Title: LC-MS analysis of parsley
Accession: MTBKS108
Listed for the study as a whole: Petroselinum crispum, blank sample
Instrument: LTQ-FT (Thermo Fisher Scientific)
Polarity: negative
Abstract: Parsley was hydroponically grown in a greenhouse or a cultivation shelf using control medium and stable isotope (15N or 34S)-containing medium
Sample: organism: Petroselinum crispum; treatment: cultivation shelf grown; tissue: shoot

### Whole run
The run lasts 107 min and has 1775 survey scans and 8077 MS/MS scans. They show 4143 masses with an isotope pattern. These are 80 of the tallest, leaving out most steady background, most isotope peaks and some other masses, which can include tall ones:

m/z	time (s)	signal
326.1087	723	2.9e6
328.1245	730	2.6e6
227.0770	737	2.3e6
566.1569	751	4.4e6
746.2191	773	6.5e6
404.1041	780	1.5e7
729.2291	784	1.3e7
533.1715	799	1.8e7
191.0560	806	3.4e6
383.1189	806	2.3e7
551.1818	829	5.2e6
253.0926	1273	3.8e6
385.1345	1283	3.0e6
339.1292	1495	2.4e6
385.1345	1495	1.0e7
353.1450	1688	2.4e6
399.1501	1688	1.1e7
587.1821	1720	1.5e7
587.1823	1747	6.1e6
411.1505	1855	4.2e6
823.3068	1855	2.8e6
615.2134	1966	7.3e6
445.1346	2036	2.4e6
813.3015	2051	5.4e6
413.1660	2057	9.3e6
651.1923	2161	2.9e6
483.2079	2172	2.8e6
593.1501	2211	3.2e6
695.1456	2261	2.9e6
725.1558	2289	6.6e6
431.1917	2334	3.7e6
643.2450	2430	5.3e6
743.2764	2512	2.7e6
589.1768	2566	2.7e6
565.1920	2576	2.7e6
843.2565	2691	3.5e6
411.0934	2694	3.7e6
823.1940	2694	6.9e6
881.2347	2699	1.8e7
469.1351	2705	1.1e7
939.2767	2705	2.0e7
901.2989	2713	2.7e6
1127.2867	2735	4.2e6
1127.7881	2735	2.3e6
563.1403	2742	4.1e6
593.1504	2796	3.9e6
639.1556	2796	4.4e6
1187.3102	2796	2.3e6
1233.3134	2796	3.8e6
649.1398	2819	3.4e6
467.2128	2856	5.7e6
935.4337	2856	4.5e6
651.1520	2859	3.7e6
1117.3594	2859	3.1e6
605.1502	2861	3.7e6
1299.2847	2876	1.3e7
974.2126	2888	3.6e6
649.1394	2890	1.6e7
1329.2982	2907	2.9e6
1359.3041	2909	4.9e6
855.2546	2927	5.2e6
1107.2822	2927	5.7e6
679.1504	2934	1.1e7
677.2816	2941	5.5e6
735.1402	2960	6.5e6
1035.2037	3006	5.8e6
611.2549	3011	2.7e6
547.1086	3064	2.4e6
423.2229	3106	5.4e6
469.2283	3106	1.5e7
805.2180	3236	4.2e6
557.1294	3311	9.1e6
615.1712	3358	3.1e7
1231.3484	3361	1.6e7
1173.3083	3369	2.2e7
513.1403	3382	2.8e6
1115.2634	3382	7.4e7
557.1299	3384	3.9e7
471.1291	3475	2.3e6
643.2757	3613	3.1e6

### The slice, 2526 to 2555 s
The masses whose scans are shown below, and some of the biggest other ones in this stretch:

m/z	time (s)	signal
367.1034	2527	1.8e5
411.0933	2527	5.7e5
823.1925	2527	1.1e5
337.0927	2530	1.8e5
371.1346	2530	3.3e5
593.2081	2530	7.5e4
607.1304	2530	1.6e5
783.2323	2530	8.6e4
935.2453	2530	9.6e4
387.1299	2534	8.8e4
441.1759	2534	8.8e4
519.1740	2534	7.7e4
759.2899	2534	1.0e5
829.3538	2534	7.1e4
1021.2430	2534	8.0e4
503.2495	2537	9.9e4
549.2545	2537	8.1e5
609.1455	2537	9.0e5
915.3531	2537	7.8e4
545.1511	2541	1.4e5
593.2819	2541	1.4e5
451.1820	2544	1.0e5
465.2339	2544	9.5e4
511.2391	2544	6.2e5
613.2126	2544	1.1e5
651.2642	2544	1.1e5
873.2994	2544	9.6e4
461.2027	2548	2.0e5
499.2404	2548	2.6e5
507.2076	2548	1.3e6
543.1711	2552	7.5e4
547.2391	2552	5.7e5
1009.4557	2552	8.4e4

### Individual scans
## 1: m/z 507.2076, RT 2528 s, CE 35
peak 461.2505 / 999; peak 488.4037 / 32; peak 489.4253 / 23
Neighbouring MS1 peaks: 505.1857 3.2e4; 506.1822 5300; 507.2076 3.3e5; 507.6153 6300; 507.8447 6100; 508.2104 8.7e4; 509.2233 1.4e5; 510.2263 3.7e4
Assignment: Ion formula C22H35O13-; adduct and structure open. A better scan would help confirm this. Much of the strong signal is not assigned to this ion.

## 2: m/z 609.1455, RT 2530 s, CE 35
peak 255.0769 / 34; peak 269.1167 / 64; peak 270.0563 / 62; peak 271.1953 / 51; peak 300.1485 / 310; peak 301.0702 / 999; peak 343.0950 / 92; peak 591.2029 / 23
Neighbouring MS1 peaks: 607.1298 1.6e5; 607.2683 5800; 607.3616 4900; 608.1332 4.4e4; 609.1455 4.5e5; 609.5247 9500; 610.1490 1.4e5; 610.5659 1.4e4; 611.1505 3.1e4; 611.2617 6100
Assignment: Tentative composition C27H29O16-. A better scan would help confirm this.

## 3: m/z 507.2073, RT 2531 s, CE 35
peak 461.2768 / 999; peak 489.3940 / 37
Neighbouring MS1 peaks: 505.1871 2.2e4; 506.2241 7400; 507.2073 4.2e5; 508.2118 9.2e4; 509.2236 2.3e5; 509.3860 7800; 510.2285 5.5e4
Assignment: Ion formula C22H35O13-; adduct and structure open. A better scan would help confirm this. Much of the strong signal is not assigned to this ion.

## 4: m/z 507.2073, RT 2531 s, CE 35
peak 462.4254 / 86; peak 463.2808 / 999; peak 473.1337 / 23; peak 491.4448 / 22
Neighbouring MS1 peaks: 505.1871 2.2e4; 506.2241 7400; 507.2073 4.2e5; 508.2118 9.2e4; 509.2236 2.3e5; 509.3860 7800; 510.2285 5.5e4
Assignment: Ion formula C22H35O13-; adduct and structure open. A better scan would help confirm this. Much of the strong signal is not assigned to this ion.

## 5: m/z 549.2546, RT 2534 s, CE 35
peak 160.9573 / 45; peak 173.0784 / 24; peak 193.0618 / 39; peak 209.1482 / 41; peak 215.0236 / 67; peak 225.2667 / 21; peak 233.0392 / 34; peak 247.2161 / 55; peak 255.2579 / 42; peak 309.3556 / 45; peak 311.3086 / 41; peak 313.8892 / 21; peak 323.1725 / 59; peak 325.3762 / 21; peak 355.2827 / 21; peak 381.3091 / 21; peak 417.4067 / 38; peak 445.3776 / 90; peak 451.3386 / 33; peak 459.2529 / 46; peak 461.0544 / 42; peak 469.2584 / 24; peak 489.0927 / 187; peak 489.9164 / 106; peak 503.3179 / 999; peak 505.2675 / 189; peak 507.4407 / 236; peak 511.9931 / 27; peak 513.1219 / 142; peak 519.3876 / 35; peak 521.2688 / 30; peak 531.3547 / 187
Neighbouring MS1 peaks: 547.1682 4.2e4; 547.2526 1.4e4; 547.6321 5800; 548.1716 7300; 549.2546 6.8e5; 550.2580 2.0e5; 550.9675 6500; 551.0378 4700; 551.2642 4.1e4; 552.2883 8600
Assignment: Peaks explained: 505.2675 C24H41O11-, 323.1725 C14H27O8-. Tentative composition C25H41O13-. Much of the strong signal is not assigned to this ion.

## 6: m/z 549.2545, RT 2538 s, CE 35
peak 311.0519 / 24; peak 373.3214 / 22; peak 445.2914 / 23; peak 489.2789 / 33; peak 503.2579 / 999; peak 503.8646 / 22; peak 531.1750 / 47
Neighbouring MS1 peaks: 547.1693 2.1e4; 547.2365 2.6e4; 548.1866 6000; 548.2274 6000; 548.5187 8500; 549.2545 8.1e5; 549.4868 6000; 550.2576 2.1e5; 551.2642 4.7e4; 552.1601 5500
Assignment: Tentative composition C25H41O13-. Much of the strong signal is not assigned to this ion.

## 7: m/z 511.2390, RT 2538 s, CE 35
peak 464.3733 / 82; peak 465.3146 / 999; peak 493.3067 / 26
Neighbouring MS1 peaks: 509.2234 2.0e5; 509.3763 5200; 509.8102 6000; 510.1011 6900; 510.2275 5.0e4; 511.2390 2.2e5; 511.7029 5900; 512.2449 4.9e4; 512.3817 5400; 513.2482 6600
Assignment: Ion formula C22H39O13-; adduct and structure open. A better scan would help confirm this. Much of the strong signal is not assigned to this ion.

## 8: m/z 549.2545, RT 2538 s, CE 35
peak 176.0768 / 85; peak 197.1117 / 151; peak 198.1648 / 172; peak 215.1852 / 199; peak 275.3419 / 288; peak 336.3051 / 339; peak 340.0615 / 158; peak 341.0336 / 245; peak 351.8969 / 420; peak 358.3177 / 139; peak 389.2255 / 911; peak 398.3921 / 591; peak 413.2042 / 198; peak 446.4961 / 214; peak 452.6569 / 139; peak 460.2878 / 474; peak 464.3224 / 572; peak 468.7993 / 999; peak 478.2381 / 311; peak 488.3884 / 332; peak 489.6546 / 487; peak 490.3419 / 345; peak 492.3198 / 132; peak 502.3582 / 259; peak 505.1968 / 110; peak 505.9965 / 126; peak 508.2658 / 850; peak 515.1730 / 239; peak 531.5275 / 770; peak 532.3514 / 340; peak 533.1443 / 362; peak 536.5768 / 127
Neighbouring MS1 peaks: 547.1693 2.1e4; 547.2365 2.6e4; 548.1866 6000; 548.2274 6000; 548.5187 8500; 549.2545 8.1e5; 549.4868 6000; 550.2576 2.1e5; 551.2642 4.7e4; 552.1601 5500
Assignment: Tentative composition C25H41O13-. Much of the strong signal is not assigned to this ion.

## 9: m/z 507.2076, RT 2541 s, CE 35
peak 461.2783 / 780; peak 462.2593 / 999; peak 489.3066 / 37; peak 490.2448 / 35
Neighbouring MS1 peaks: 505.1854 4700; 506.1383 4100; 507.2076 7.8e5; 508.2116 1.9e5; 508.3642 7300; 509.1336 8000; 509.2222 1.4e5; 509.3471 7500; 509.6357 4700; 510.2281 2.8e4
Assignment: Tentative composition C22H35O13-. A better scan would help confirm this. Much of the strong signal is not assigned to this ion.

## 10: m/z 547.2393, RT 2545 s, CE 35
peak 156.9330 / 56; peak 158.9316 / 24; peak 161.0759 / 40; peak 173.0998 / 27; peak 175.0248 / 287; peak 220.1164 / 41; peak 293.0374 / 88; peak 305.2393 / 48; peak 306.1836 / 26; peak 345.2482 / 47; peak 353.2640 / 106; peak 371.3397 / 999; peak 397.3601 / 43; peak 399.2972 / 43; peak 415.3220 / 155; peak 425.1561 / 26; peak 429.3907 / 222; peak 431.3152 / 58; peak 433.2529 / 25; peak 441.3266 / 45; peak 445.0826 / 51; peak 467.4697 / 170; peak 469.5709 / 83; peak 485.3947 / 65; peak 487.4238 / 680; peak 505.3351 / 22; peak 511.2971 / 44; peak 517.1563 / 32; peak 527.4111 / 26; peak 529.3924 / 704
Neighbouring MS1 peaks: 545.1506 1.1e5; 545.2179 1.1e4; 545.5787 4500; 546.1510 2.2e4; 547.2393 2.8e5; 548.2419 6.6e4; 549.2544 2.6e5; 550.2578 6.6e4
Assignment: Tentative composition C25H39O13-. Much of the strong signal is not assigned to this ion.

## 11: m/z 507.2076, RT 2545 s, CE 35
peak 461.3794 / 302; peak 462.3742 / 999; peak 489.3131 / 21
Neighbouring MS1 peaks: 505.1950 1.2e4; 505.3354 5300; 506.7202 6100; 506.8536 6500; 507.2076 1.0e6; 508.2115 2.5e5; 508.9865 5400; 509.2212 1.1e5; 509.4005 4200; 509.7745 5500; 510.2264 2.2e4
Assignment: Tentative composition C22H35O13-. A better scan would help confirm this. Much of the strong signal is not assigned to this ion.

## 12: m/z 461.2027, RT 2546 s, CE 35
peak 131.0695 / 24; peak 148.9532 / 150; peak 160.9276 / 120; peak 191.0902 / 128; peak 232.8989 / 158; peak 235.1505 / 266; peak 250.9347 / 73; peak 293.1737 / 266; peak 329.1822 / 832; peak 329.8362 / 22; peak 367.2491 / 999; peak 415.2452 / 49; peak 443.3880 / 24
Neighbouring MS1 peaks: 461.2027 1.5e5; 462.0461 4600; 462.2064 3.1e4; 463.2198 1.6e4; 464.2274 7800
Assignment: Tentative composition C21H33O11-. This ion alone may not settle the call. Much of the strong signal is not assigned to this ion.

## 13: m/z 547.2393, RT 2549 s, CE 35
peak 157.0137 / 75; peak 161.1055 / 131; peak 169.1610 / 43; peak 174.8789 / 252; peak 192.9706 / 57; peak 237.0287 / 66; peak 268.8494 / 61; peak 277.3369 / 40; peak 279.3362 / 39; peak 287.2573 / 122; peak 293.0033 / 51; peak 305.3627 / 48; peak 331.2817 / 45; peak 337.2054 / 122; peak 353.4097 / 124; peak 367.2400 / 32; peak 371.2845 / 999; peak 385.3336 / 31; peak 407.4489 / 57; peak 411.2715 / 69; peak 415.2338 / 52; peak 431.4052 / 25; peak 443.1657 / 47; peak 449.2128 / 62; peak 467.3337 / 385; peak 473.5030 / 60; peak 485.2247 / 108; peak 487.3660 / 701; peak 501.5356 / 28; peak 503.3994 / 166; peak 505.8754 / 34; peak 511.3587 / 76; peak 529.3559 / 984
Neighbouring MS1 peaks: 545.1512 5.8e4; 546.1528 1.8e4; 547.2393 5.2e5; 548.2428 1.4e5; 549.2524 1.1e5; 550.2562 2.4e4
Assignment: Tentative composition C25H39O13-. A better scan would help confirm this. Much of the strong signal is not assigned to this ion.

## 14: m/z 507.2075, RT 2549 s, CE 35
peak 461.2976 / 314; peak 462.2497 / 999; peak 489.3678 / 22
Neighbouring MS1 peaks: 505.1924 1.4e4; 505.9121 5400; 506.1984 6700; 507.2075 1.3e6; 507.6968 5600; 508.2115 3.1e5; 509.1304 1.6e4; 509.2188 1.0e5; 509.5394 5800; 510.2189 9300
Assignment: Tentative composition C22H35O13-. A better scan would help confirm this. Much of the strong signal is not assigned to this ion.

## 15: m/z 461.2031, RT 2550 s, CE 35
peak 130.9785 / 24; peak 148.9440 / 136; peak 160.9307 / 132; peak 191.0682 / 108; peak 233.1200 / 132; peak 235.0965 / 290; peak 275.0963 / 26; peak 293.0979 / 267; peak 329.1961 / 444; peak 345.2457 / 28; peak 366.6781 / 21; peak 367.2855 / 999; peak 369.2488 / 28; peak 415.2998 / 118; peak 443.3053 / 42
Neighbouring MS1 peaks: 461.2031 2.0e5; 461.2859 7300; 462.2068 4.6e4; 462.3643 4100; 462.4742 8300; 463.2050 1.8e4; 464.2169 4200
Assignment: Tentative composition C21H33O11-. This ion alone may not settle the call. Much of the strong signal is not assigned to this ion.

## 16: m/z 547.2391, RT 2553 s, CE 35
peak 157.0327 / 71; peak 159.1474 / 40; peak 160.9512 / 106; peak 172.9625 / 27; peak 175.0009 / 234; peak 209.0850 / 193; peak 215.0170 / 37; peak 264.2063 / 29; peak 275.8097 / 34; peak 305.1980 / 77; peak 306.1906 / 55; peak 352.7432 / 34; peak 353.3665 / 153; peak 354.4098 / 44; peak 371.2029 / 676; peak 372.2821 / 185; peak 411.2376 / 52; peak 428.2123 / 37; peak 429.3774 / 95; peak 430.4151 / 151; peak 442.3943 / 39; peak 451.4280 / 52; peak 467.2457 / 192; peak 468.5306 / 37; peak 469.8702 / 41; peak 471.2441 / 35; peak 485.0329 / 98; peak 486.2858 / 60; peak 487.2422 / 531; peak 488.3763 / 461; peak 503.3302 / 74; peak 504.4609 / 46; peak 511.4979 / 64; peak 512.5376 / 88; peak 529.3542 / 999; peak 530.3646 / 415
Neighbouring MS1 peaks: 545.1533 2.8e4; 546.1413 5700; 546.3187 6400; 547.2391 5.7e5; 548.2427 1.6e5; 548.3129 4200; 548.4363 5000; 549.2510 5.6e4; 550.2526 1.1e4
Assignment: Tentative composition C25H39O13-. A better scan would help confirm this. Much of the strong signal is not assigned to this ion.

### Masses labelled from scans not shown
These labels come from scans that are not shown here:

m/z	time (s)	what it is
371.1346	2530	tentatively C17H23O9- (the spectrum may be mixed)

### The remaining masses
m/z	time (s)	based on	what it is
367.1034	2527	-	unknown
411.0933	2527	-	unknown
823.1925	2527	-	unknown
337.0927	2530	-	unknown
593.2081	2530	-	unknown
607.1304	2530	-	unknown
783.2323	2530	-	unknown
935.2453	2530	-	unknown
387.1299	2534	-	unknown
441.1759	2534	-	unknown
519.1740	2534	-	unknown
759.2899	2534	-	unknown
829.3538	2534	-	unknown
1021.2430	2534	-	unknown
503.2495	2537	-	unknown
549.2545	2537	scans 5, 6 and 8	tentatively C25H41O13- (the spectrum may be mixed)
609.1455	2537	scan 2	tentatively C27H29O16-
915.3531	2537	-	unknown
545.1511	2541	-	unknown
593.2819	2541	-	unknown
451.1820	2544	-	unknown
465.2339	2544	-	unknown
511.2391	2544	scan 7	probably C22H39O13- (the spectrum may be mixed)
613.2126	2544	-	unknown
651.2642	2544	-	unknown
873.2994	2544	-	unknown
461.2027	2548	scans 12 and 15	tentatively C21H33O11- (the spectrum may be mixed)
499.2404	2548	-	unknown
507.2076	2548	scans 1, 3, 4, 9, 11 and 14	probably C22H35O13- (the spectrum may be mixed)
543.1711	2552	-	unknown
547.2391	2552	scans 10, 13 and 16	tentatively C25H39O13- (the spectrum may be mixed)
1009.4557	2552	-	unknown